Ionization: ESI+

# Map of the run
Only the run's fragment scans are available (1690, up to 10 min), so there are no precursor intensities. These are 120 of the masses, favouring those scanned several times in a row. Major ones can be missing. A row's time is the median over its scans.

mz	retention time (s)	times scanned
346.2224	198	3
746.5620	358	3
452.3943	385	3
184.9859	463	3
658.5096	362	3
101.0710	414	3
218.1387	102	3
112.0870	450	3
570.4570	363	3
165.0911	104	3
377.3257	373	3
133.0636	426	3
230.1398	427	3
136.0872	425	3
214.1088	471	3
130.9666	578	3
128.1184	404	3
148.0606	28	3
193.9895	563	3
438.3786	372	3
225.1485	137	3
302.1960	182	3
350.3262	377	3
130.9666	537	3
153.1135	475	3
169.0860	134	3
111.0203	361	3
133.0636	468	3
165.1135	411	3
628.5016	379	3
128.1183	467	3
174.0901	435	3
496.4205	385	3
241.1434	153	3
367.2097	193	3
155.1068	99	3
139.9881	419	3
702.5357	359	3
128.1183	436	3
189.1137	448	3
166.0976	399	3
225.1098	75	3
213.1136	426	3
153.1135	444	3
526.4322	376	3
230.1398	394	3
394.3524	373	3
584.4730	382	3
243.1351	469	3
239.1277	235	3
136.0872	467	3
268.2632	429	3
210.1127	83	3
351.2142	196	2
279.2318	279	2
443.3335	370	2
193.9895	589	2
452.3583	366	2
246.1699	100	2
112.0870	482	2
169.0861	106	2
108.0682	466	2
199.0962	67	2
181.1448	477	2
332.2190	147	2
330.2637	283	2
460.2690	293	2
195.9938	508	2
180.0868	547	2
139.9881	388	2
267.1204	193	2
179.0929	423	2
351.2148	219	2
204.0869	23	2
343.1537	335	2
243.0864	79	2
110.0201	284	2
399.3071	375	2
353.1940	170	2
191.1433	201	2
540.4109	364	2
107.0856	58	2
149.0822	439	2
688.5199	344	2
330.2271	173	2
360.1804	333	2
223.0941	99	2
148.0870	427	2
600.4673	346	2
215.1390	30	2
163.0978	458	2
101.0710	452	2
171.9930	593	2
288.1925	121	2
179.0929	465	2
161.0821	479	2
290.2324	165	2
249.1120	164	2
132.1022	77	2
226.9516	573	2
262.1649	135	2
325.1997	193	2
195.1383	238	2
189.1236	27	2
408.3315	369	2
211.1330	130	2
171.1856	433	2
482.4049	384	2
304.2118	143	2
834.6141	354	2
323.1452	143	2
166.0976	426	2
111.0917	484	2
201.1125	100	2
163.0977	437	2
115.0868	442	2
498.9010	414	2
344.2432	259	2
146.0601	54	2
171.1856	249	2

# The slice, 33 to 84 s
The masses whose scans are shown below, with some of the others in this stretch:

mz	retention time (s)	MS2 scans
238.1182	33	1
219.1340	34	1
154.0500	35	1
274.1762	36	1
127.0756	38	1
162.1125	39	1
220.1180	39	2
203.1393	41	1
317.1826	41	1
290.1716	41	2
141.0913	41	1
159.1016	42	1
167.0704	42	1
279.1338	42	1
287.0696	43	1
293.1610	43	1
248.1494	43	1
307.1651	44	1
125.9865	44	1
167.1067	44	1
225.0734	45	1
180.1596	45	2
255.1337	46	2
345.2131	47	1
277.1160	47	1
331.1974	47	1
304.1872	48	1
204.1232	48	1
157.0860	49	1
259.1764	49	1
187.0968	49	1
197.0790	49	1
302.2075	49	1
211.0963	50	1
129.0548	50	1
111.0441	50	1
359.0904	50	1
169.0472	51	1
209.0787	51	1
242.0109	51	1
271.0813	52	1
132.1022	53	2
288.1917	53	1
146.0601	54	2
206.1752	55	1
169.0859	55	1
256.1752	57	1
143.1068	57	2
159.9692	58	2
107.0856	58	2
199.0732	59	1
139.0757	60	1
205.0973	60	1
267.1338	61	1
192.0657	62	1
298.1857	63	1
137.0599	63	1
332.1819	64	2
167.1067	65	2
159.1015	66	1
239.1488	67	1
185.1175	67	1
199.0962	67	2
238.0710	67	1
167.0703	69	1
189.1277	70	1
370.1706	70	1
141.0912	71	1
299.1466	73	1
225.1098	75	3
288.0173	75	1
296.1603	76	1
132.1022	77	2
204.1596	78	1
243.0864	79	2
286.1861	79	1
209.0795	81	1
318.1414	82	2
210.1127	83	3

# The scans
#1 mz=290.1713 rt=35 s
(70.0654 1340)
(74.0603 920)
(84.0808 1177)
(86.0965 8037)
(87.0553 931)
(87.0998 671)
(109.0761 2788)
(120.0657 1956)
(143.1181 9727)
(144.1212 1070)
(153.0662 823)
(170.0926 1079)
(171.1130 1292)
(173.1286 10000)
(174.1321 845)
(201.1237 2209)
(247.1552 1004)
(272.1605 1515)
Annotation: Ion C12H24N3O5+, likely [M+H]+ of C12H23N3O5; structure open. Confidence 0.95. Class: Carboxylic acids and derivatives.
Possible structures for C12H23N3O5 [M+H]+ (probability): 0.08 Leu-Ser-Ala, CC(C)CC(N)C(=O)NC(CO)C(=O)NC(C)C(=O)O | 0.07 Ser-Leu-Ala, CC(C)CC(NC(=O)C(N)CO)C(=O)NC(C)C(=O)O | 0.06 Gly-Leu-Thr, CC(C)CC(NC(=O)CN)C(=O)NC(C(=O)O)C(C)O | 0.79 something else
Peak formulas, by exact mass: 272.1605: C12H22N3O4+ loss of H2O | 201.1237: C9H17N2O3+ loss of C3H7NO2 | 173.1286: C8H17N2O2+ | 171.1130: C8H15N2O2+ | 170.0926: C7H12N3O2+ | 153.0662: C7H9N2O2+ | 143.1181: C7H15N2O+ | 120.0657: C4H10NO3+ | 109.0761: C6H9N2+ | 87.0553: C3H7N2O+ | 86.0965: C5H12N+ | 84.0808: C5H10N+ | 74.0603: C3H8NO+ | 70.0654: C4H8N+

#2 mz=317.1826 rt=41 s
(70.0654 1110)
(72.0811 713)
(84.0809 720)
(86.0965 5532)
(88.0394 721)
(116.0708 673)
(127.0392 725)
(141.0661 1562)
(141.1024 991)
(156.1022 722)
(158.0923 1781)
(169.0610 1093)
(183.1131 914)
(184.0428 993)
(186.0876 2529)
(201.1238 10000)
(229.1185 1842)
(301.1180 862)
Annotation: Ion C13H25N4O5+, likely [M+H]+ of C13H24N4O5; structure open. Confidence 0.91.
Peak formulas, by exact mass: 229.1185: C10H17N2O4+ loss of C3H8N2O | 201.1238: C9H17N2O3+ | 186.0876: C7H12N3O3+ | 183.1131: C9H15N2O2+ | 169.0610: C7H9N2O3+ | 158.0923: C6H12N3O2+ | 156.1022: C8H14NO2+ | 141.1024: C7H13N2O+ | 141.0661: C6H9N2O2+ | 127.0392: C6H7O3+ | 116.0708: C5H10NO2+ | 88.0394: C3H6NO2+ | 86.0965: C5H12N+ | 84.0809: C5H10N+ | 72.0811: C4H10N+ | 70.0654: C4H8N+

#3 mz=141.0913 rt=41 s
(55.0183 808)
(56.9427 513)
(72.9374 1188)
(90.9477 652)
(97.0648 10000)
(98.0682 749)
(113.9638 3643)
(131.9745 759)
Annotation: Composition C8H13O2+; not identified further. Confidence 1.00.
Possible structures for C8H12O2 [M+H]+ (probability): 0.23 ethenyl hex-2-enoate, C=COC(=O)C=CCCC | 0.07 6-ethenoxyhex-1-en-3-one, C=COCCCC(=O)C=C | 0.05 CCCC=CC(=O)CC=O (in silico) | 0.04 5-oxooct-6-enal, CC=CC(=O)CCCC=O | 0.04 ethenyl 4-methylpent-2-enoate, C=COC(=O)C=CC(C)C | 0.57 something else
Peak formulas, by exact mass: 97.0648: C6H9O+ loss of C2H4O | 55.0183: C3H3O+ loss of C5H10O

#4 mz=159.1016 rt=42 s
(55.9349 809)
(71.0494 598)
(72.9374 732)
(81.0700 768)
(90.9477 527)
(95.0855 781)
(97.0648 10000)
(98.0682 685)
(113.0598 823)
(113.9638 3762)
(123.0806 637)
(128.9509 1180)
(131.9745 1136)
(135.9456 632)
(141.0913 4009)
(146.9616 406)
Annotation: Ion C8H15O3+, likely [M+H]+ of C8H14O3; structure open. Confidence 0.94.
Peak formulas, by exact mass: 141.0913: C8H13O2+ loss of H2O | 123.0806: C8H11O+ loss of 2 H2O | 113.0598: C6H9O2+ loss of C2H6O | 97.0648: C6H9O+ loss of C2H6O2 | 95.0855: C7H11+ loss of CH2O2 + H2O | 81.0700: C6H9+ loss of C2H6O3 | 71.0494: C4H7O+ loss of C4H8O2

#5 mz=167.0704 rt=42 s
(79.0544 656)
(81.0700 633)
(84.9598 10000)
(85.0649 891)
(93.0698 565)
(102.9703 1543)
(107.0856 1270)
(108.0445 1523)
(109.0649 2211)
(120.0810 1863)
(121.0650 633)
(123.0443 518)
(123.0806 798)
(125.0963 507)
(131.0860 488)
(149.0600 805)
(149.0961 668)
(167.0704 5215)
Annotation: Fragments with one fitting formula: 123.0806 C8H11O+, 123.0443 C7H7O2+, 121.0650 C8H9O+, 109.0649 C7H9O+, 108.0445 C6H6NO+, 107.0856 C8H11+, 93.0698 C7H9+, 85.0649 C5H9O+, 81.0700 C6H9+, 79.0544 C6H7+. No formula scored well. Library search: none.

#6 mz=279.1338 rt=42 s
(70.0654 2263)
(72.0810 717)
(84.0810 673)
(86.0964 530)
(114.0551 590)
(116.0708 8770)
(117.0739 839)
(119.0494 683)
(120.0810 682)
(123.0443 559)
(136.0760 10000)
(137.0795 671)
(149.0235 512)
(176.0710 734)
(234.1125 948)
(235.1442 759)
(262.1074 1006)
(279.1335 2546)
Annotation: [M+H]+ of tyrosyl-proline (C14H18N2O4); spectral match. NC(Cc1ccc(O)cc1)C(=O)N1CCCC1C(=O)O.
Peak formulas, by exact mass: 279.1335: C14H19N2O4+ precursor | 262.1074: C14H16NO4+ loss of NH3 | 234.1125: C13H16NO3+ loss of CH3NO | 149.0235: C8H5O3+ | 136.0760: C8H10NO+ tyrosine immonium | 120.0810: C8H10N+ phenylalanine immonium | 119.0494: C8H7O+ | 116.0708: C5H10NO2+ (*N1CCCC1C(=O)O) | 114.0551: C5H8NO2+ (*N1CCCC1C(=O)O) | 86.0964: C5H12N+ | 84.0810: C5H10N+ | 72.0810: C4H10N+ | 70.0654: C4H8N+ pyrrolinium (proline/pyrrolidine immonium)

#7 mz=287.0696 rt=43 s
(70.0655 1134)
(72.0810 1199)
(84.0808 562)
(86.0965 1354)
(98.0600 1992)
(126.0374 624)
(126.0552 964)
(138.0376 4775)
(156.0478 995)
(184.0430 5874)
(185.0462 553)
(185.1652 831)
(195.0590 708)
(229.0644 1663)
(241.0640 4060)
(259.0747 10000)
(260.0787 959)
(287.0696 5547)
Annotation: Ion C11H15N2O5S+, likely [M+H]+ of C11H14N2O5S; structure open. Confidence 0.74.
Peak formulas, by exact mass: 287.0696: C11H15N2O5S+ precursor | 259.0747: C10H15N2O4S+ loss of CO | 241.0640: C10H13N2O3S+ loss of CH2O2 | 229.0644: C9H13N2O3S+ loss of C2H2O2 | 195.0590: C9H11N2OS+ loss of C2H4O4 | 184.0430: C8H10NO2S+ | 156.0478: C7H10NOS+ | 138.0376: C7H8NS+ | 126.0552: C6H8NO2+ | 126.0374: C6H8NS+ | 98.0600: C5H8NO+ | 86.0965: C5H12N+ | 84.0808: C5H10N+ | 72.0810: C4H10N+ | 70.0655: C4H8N+

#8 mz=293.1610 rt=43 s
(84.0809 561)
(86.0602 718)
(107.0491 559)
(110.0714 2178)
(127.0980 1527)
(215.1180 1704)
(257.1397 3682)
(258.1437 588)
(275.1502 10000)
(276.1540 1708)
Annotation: Ion C14H21N4O3+; neutral C14H20N4O3, RDBE 7; structure open.
Peak formulas, by exact mass: 275.1502: C14H19N4O2+ loss of H2O | 257.1397: C14H17N4O+ loss of 2 H2O | 215.1180: C13H15N2O+ loss of CH6N2O2 | 127.0980: C5H11N4+ | 110.0714: C5H8N3+ | 107.0491: C7H7O+ | 86.0602: C4H8NO+ | 84.0809: C5H10N+

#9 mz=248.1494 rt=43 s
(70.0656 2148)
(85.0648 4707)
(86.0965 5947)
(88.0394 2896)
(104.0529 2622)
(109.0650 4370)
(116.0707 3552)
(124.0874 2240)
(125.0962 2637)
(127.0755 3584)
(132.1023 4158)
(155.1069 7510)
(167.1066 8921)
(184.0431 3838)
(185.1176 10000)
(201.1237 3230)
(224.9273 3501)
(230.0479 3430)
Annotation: Tentative composition C11H22NO5+. Confidence 0.81.
Peak formulas, by exact mass: 185.1176: C10H17O3+ loss of CH5NO2 | 167.1066: C10H15O2+ | 155.1069: C9H15O2+ loss of C2H7NO3 | 127.0755: C7H11O2+ | 125.0962: C8H13O+ | 109.0650: C7H9O+ | 85.0648: C5H9O+

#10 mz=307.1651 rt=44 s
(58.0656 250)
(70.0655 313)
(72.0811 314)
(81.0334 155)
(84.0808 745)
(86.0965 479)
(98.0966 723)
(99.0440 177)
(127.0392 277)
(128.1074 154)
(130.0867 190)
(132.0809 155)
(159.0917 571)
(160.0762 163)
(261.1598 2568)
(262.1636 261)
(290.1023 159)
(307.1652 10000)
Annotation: Composition C16H23N2O4+; not identified further. Confidence 0.94.
Possible structures for C16H22N2O4 [M+H]+ (probability): 0.44 Metacytofilin, CNC1(CC(C)C)OC(=O)C(O)(Cc2ccccc2)NC1=O | 0.03 NC1(C(=O)NC(Cc2ccc(O)cc2)C(=O)O)CCCCC1 (in silico) | 0.53 something else
Peak formulas, by exact mass: 307.1652: C16H23N2O4+ precursor | 261.1598: C15H21N2O2+ loss of CH2O2 | 160.0762: C10H10NO+ | 159.0917: C10H11N2+ | 132.0809: C9H10N+ | 130.0867: C6H12NO2+ | 128.1074: C7H14NO+ | 127.0392: C6H7O3+ | 99.0440: C5H7O2+ | 98.0966: C6H12N+ | 86.0965: C5H12N+ | 84.0808: C5H10N+ | 81.0334: C5H5O+ | 72.0811: C4H10N+ | 70.0655: C4H8N+ | 58.0656: C3H8N+

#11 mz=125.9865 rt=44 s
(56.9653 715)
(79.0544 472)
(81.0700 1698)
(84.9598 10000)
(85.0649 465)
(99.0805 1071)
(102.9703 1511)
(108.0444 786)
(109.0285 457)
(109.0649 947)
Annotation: Reads as calcium adduct ion (CaC3H4NO2+). Confidence 0.65.

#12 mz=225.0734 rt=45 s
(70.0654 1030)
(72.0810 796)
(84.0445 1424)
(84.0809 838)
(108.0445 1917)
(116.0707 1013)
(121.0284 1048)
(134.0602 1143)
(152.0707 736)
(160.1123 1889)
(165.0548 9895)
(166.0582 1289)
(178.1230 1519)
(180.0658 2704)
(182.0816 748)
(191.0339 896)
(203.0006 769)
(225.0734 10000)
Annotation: Fragments with one fitting formula: 152.0707 C8H10NO2+, 116.0707 C5H10NO2+, 108.0445 C6H6NO+, 84.0445 C4H6NO+, 72.0810 C4H10N+, 70.0654 C4H8N+. No formula scored well. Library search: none.

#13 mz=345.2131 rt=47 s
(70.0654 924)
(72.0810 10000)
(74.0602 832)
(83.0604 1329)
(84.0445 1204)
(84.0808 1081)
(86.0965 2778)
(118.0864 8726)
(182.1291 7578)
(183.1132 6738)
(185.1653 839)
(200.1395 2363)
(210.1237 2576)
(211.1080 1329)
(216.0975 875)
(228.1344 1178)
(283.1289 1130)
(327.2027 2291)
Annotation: Tentatively Gln-Val-Val, CC(C)C(NC(=O)C(NC(=O)C(N)CCC(N)=O)C(C)C)C(=O)O or a related isomer (C15H28N4O5, [M+H]+). Confidence 0.51.
Possible structures for C15H28N4O5 [M+H]+ (probability): 0.39 Gln-Val-Val, CC(C)C(NC(=O)C(NC(=O)C(N)CCC(N)=O)C(C)C)C(=O)O | 0.61 something else
Peak formulas, by exact mass: 327.2027: C15H27N4O4+ loss of H2O | 228.1344: C10H18N3O3+ | 216.0975: C8H14N3O4+ | 211.1080: C10H15N2O3+ | 210.1237: C10H16N3O2+ | 200.1395: C9H18N3O2+ | 185.1653: C10H21N2O+ | 183.1132: C9H15N2O2+ | 182.1291: C9H16N3O+ | 118.0864: C5H12NO2+ | 86.0965: C5H12N+ | 84.0808: C5H10N+ | 84.0445: C4H6NO+ | 83.0604: C4H7N2+ | 74.0602: C3H8NO+ | 72.0810: C4H10N+ | 70.0654: C4H8N+

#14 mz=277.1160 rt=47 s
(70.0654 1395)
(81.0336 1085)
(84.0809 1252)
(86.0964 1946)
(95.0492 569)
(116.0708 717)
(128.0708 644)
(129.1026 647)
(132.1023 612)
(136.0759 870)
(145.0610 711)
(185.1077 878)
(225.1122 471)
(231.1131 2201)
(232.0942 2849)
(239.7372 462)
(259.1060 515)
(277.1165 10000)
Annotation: [M+Na]+ of C12H18N2O4; best candidate, uncertain: pyrraline, NC(CCCCn1c(C=O)ccc1CO)C(=O)O. Another ion of the same compound would help confirm this. Confidence 0.70.
Peak formulas, by exact mass: 277.1165: C12H18N2NaO4+ precursor | 259.1060: C12H16N2NaO3+ loss of H2O | 232.0942: C11H15NNaO3+ loss of CH3NO | 225.1122: C12H17O4+ loss of HN2Na | 185.1077: C12H13N2+ | 145.0610: C5H9N2O3+ | 136.0759: C8H10NO+ | 132.1023: C6H14NO2+ | 129.1026: C6H13N2O+ | 128.0708: C6H10NO2+ | 116.0708: C5H10NO2+ | 95.0492: C6H7O+ | 86.0964: C5H12N+ | 84.0809: C5H10N+ | 81.0336: C5H5O+ | 70.0654: C4H8N+

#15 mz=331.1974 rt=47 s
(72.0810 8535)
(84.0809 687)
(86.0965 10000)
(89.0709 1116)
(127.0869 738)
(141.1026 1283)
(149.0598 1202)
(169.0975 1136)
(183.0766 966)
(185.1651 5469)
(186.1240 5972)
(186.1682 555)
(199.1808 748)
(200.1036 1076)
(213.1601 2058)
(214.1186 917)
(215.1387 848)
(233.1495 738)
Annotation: Tentatively Asn-Val-Val, CC(C)C(NC(=O)C(NC(=O)C(N)CC(N)=O)C(C)C)C(=O)O or a related isomer (C14H26N4O5, [M+H]+). Confidence 0.52.
Possible structures for C14H26N4O5 [M+H]+ (probability): 0.37 Asn-Val-Val, CC(C)C(NC(=O)C(NC(=O)C(N)CC(N)=O)C(C)C)C(=O)O | 0.63 something else
Peak formulas, by exact mass: 233.1495: C10H21N2O4+ loss of C4H6N2O | 215.1387: C10H19N2O3+ | 214.1186: C9H16N3O3+ | 213.1601: C11H21N2O2+ | 200.1036: C8H14N3O3+ | 199.1808: C11H23N2O+ | 186.1240: C8H16N3O2+ | 185.1651: C10H21N2O+ | 183.0766: C8H11N2O3+ | 169.0975: C8H13N2O2+ | 149.0598: C9H9O2+ | 141.1026: C7H13N2O+ | 127.0869: C6H11N2O+ | 89.0709: C3H9N2O+ | 86.0965: C5H12N+ | 84.0809: C5H10N+ | 72.0810: C4H10N+

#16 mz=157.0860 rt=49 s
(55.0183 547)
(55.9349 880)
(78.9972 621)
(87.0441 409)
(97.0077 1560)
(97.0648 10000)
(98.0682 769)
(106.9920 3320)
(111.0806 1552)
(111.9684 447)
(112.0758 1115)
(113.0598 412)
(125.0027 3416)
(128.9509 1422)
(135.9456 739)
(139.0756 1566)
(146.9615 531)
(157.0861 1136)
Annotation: Ion C8H13O3+, likely [M+H]+ of C8H12O3; structure open. Confidence 0.82.
Peak formulas, by exact mass: 157.0861: C8H13O3+ precursor | 139.0756: C8H11O2+ loss of H2O | 113.0598: C6H9O2+ loss of C2H4O | 111.0806: C7H11O+ loss of CH2O2 | 97.0648: C6H9O+ loss of C2H4O2 | 87.0441: C4H7O2+ loss of C4H6O | 55.0183: C3H3O+

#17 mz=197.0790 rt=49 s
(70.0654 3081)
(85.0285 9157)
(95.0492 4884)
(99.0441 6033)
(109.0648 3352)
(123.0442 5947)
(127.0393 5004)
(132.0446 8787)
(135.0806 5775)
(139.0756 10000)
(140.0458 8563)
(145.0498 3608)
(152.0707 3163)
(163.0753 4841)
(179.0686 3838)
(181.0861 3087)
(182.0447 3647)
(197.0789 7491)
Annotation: The ion at 99.0441 would be the monomer if this is a proton-bound dimer. Losses from the precursor: H2O to 179.0686. Fragments with one fitting formula: 152.0707 C8H10NO2+, 145.0498 C6H9O4+, 140.0458 C5H6N3O2+, 127.0393 C6H7O3+, 123.0442 C7H7O2+, 109.0648 C7H9O+, 99.0441 C5H7O2+, 95.0492 C6H7O+, 85.0285 C4H5O2+. No formula scored well. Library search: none.

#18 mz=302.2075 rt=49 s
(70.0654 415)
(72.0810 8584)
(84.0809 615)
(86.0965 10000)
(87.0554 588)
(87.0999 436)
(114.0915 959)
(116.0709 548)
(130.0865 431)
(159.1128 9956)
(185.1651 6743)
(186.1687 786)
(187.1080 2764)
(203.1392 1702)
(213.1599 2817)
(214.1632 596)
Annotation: Tentatively Val-Ala-Ile, CCC(C)C(NC(=O)C(C)NC(=O)C(N)C(C)C)C(=O)O or a related isomer (C14H27N3O4, [M+H]+). Confidence 0.51.
Peak formulas, by exact mass: 213.1599: C11H21N2O2+ loss of C3H7NO2 | 203.1392: C9H19N2O3+ loss of C5H9NO | 187.1080: C8H15N2O3+ | 185.1651: C10H21N2O+ | 159.1128: C7H15N2O2+ | 130.0865: C6H12NO2+ | 116.0709: C5H10NO2+ | 114.0915: C6H12NO+ | 87.0554: C3H7N2O+ | 86.0965: C5H12N+ | 84.0809: C5H10N+ | 72.0810: C4H10N+ | 70.0654: C4H8N+

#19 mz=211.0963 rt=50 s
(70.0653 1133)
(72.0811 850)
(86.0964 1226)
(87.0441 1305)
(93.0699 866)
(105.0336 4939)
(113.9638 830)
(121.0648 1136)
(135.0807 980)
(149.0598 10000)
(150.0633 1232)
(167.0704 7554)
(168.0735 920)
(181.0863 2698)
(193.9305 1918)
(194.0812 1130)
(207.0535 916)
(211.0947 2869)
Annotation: Losses from the precursor: CH2O to 181.0863. Fragments with one fitting formula: 167.0704 C9H11O3+, 135.0807 C9H11O+, 121.0648 C8H9O+, 93.0699 C7H9+, 87.0441 C4H7O2+, 72.0811 C4H10N+, 70.0653 C4H8N+. No formula scored well. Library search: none.

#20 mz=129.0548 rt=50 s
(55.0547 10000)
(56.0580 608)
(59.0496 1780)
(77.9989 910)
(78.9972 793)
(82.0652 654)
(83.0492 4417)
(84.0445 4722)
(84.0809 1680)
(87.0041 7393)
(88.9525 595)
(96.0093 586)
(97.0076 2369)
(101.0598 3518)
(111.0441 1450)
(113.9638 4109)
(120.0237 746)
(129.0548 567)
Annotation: Losses from the precursor: H2O to 111.0441, CO to 101.0598, CH2O2 to 83.0492, C2H2O3 to 55.0547. Fragments with one fitting formula: 111.0441 C6H7O2+, 101.0598 C5H9O2+, 84.0445 C4H6NO+, 83.0492 C5H7O+, 59.0496 C3H7O+, 55.0547 C4H7+. Often a marker: 84.0445 (glutamate or glutamine fragment); isomers are possible. No formula scored well. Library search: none.

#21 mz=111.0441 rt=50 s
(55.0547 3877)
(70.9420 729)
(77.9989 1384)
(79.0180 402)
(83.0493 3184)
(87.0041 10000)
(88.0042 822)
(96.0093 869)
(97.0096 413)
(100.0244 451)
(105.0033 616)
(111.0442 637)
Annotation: Ion C6H7O2+, likely [M+H]+ of C6H6O2; structure open. Much of the strong signal is not assigned to this ion.

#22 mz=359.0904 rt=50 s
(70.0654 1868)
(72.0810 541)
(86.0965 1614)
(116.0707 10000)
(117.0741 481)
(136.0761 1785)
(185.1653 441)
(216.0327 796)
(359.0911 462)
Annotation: Ion C14H19N2O7S+, likely [M+H]+ of C14H18N2O7S; structure open. Confidence 0.99. Class: Carboxylic acids and derivatives.
Possible structures for C14H18N2O7S [M+H]+ (probability): 0.21 NC(Cc1ccc(OS(=O)(=O)O)cc1)C(=O)N1CCCC1C(=O)O (in silico) | 0.79 something else
Peak formulas, by exact mass: 359.0911: C14H19N2O7S+ precursor | 216.0327: C8H10NO4S+ | 136.0761: C8H10NO+ | 116.0707: C5H10NO2+ | 86.0965: C5H12N+ | 72.0810: C4H10N+ | 70.0654: C4H8N+

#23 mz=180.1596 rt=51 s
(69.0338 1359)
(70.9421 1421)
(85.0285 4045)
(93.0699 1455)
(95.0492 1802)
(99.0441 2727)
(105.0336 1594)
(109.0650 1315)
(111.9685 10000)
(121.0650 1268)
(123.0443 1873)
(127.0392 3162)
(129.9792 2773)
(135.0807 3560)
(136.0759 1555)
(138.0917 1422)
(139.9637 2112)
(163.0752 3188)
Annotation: Reads as inorganic or metal-containing ion. This scan alone may not settle the call. Confidence 0.78.

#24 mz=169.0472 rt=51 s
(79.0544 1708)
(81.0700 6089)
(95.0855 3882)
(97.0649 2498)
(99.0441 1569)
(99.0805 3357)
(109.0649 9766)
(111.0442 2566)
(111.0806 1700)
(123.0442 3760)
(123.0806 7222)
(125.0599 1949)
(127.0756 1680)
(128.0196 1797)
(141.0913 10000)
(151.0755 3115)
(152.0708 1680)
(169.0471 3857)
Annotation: Ion C6H10NaO4+, likely [M+Na]+ of C6H10O4; structure open. Much of the strong signal is not assigned to this ion.

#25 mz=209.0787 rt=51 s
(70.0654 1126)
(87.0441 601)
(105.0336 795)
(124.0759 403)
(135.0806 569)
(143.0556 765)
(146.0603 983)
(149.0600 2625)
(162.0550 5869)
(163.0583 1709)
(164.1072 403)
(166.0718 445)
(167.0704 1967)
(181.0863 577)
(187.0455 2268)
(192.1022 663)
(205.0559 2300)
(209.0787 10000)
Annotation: Fragments with one fitting formula: 167.0704 C9H11O3+, 87.0441 C4H7O2+, 70.0654 C4H8N+. Often a marker: 70.0654 (proline immonium); isomers are possible. No formula scored well. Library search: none.

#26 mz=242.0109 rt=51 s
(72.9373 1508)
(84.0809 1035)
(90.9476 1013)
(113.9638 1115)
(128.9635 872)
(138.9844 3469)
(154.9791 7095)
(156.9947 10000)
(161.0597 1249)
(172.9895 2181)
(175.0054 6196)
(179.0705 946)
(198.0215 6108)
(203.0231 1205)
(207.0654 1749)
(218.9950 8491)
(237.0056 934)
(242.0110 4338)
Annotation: Reads as iron adduct ion (FeC8H12NO4+). Confidence 0.77.

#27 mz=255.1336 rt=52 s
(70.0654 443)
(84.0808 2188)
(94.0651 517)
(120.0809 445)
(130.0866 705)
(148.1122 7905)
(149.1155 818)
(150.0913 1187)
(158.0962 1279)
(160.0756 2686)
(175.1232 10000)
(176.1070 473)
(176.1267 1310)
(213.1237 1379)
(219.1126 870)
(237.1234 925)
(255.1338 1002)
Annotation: Appears at about the same time as scan 14, and the two masses fit one molecule, C12H18N2O4, as [M+Na]+ there and [M+H]+ here. Tentatively pyrraline, NC(CCCCn1c(C=O)ccc1CO)C(=O)O or a related isomer (C12H18N2O4, [M+H]+). Confidence 0.58.
Possible structures for C12H18N2O4 [M+H]+ (probability): 0.32 pyrraline, NC(CCCCn1c(C=O)ccc1CO)C(=O)O | 0.12 CCCCC(N)(C(=O)O)n1c(C=O)ccc1CO | 0.56 something else
Peak formulas, by exact mass: 255.1338: C12H19N2O4+ precursor | 237.1234: C12H17N2O3+ loss of H2O | 219.1126: C12H15N2O2+ loss of 2 H2O | 213.1237: C10H17N2O3+ loss of C2H2O | 176.1070: C11H14NO+ loss of CH5NO3 | 175.1232: C11H15N2+ loss of CH4O4 | 160.0756: C10H10NO+ | 158.0962: C11H12N+ | 150.0913: C9H12NO+ | 148.1122: C10H14N+ | 130.0866: C6H12NO2+ | 120.0809: C8H10N+ | 94.0651: C6H8N+ | 84.0808: C5H10N+ | 70.0654: C4H8N+

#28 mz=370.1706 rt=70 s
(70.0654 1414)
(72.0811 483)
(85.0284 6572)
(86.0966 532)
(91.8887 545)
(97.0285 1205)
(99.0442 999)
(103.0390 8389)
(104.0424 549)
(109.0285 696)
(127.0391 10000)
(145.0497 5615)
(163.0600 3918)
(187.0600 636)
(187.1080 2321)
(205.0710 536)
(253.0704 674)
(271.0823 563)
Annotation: Ion C14H28NO10+, likely [M+NH4]+ of C14H24O10; structure open. Confidence 0.97. Class: Saccharolipids.
Possible structures for C14H24O10 [M+NH4]+ (probability): 0.23 CCOC1OC(COC(=O)CC(C)(O)CC(=O)O)C(O)C(O)C1O | 0.07 CCOC1OC(CO)C(OC(=O)CC(C)(O)CC(=O)O)C(O)C1O | 0.70 something else
Peak formulas, by exact mass: 271.0823: C12H15O7+ | 253.0704: C12H13O6+ | 205.0710: C8H13O6+ | 187.0600: C8H11O5+ | 163.0600: C6H11O5+ | 145.0497: C6H9O4+ | 127.0391: C6H7O3+ | 109.0285: C6H5O2+ | 103.0390: C4H7O3+ | 99.0442: C5H7O2+ | 97.0285: C5H5O2+ | 85.0284: C4H5O2+

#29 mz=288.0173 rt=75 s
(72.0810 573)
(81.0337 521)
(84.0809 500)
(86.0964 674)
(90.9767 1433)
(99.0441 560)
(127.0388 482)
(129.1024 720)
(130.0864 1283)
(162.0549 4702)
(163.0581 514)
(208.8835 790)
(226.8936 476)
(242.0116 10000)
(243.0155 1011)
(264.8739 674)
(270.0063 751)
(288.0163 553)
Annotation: Ion C10H10NO7S+, likely [M+H]+ of C10H9NO7S; structure open. Confidence 0.94.
Peak formulas, by exact mass: 288.0163: C10H10NO7S+ precursor | 270.0063: C10H8NO6S+ loss of H2O | 242.0116: C9H8NO5S+ loss of CH2O2 | 162.0549: C9H8NO2+ | 127.0388: C6H7O3+ | 99.0441: C5H7O2+ | 81.0337: C5H5O+

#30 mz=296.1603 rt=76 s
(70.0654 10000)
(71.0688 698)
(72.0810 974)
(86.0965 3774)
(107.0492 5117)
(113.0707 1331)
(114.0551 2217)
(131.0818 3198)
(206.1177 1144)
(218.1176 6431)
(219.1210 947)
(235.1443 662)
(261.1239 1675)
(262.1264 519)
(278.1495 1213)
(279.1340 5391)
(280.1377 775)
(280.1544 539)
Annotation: Composition C14H22N3O4+; not identified further. Confidence 0.98.
Peak formulas, by exact mass: 279.1340: C14H19N2O4+ loss of NH3 | 278.1495: C14H20N3O3+ loss of H2O | 261.1239: C14H17N2O3+ loss of H2O + NH3 | 235.1443: C13H19N2O2+ loss of CH3NO2 | 218.1176: C13H16NO2+ loss of CH6N2O2 | 206.1177: C12H16NO2+ loss of C2H6N2O2 | 131.0818: C5H11N2O2+ | 114.0551: C5H8NO2+ | 113.0707: C5H9N2O+ | 107.0492: C7H7O+ | 86.0965: C5H12N+ | 72.0810: C4H10N+ | 70.0654: C4H8N+

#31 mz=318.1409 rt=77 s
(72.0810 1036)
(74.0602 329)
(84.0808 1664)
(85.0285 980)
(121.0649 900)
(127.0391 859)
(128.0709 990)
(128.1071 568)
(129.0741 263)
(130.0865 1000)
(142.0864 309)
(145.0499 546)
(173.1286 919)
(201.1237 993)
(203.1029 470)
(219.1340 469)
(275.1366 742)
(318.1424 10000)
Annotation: Ion C11H20N5O6+; neutral C11H19N5O6, RDBE 5; structure open.
Peak formulas, by exact mass: 318.1424: C11H20N5O6+ precursor | 219.1340: C9H19N2O4+ loss of C2HN3O2 | 203.1029: C8H15N2O4+ | 201.1237: C9H17N2O3+ | 173.1286: C8H17N2O2+ | 145.0499: C6H9O4+ | 142.0864: C7H12NO2+ | 130.0865: C6H12NO2+ | 128.1071: C7H14NO+ | 128.0709: C6H10NO2+ | 127.0391: C6H7O3+ | 121.0649: C8H9O+ | 85.0285: C4H5O2+ | 84.0808: C5H10N+ | 74.0602: C3H8NO+ | 72.0810: C4H10N+

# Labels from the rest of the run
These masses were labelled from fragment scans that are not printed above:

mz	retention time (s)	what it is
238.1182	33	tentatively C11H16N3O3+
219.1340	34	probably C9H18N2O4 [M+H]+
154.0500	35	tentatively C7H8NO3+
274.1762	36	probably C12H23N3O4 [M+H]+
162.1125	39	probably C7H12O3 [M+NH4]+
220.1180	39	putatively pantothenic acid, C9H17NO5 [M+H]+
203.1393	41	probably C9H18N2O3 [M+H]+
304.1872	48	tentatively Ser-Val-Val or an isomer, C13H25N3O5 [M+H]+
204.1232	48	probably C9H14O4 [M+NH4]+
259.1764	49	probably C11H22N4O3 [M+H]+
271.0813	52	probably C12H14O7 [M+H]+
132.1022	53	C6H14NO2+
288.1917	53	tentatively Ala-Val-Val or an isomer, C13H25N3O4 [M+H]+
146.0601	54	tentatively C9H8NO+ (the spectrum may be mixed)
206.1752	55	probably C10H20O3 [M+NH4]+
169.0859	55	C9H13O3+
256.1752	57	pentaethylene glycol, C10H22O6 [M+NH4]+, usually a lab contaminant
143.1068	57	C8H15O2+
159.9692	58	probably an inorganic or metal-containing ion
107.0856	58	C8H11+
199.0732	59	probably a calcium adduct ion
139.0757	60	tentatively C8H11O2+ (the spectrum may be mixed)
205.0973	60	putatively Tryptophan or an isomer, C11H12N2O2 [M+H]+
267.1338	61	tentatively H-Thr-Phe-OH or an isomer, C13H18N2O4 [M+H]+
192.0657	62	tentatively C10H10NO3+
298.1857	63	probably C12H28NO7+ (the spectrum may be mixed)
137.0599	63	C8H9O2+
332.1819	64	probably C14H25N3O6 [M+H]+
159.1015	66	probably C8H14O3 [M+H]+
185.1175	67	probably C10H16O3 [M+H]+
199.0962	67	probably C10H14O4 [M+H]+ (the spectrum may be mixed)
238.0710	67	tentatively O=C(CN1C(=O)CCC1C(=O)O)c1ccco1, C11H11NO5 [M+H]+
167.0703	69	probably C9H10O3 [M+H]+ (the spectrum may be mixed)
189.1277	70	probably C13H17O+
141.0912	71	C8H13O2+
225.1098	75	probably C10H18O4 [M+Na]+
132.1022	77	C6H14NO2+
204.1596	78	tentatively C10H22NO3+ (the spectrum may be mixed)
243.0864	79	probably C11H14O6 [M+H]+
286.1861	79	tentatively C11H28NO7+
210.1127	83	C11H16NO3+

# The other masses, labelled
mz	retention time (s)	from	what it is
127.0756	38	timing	probably [M+H-H2O]+ of the molecule that gives 162.1125 (C7H12O3)
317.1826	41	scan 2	probably C13H24N4O5 [M+H]+
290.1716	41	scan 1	probably C12H23N3O5 [M+H]+
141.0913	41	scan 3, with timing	probably [M+H-H2O]+ of the molecule that gives 159.1016 (C8H14O3)
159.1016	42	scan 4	probably C8H14O3 [M+H]+
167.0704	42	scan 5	unlabelled
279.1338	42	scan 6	putatively tyrosyl-proline, C14H18N2O4 [M+H]+
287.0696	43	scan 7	probably C11H14N2O5S [M+H]+
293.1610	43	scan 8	C14H21N4O3+
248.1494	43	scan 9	tentatively C11H22NO5+
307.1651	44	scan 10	C16H23N2O4+
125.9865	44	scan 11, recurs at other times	probably a calcium adduct ion (perhaps background, or a peak's tail)
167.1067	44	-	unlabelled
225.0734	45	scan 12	unlabelled
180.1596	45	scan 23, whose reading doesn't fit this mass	unlabelled
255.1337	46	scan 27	tentatively pyrraline or an isomer, C12H18N2O4 [M+H]+
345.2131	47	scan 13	tentatively Gln-Val-Val or an isomer, C15H28N4O5 [M+H]+
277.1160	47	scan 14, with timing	probably [M+Na]+ of the molecule that gives 255.1337 (tentatively pyrraline or an isomer)
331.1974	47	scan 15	tentatively Asn-Val-Val or an isomer, C14H26N4O5 [M+H]+
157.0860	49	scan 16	probably C8H12O3 [M+H]+
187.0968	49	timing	probably [M+H]+ of the molecule that gives 204.1232 (C9H14O4)
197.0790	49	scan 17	unlabelled
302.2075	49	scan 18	tentatively Val-Ala-Ile or an isomer, C14H27N3O4 [M+H]+
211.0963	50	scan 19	unlabelled
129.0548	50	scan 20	unlabelled
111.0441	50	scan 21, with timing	probably [M+H-2H2O]+ of the molecule that gives 169.0472 (C6H10O4)
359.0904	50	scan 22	probably C14H18N2O7S [M+H]+
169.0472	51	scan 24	probably C6H10O4 [M+Na]+ (the spectrum may be mixed)
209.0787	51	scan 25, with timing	probably [M+Na]+ of the molecule that gives 204.1232 (C9H14O4)
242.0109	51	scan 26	probably an iron adduct ion
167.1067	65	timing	probably [M+H-H2O]+ of the molecule that gives 185.1175 (C10H16O3)
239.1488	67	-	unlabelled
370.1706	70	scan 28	probably C14H24O10 [M+NH4]+
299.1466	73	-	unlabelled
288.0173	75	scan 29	probably C10H9NO7S [M+H]+
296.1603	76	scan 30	C14H22N3O4+
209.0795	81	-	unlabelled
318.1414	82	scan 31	C11H20N5O6+

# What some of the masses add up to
- At 39 s, 2 masses probably come from one molecule, C7H12O3: 162.1125 [M+NH4]+ and 127.0756 [M+H-H2O]+.
- At 42 s, 2 masses probably come from one molecule, C8H14O3: 159.1016 [M+H]+ and 141.0913 [M+H-H2O]+.
- At 46 s, 2 masses probably come from one molecule, tentatively pyrraline or an isomer (C12H18N2O4): 255.1337 [M+H]+ and 277.1160 [M+Na]+.
- At 48 s, 3 masses probably come from one molecule, C9H14O4: 204.1232 [M+NH4]+, 187.0968 [M+H]+ and 209.0787 [M+Na]+.
- At 51 s, 2 masses probably come from one molecule, C6H10O4: 169.0472 [M+Na]+ and 111.0441 [M+H-2H2O]+.
- At 67 s, 2 masses probably come from one molecule, C10H16O3: 185.1175 [M+H]+ and 167.1067 [M+H-H2O]+.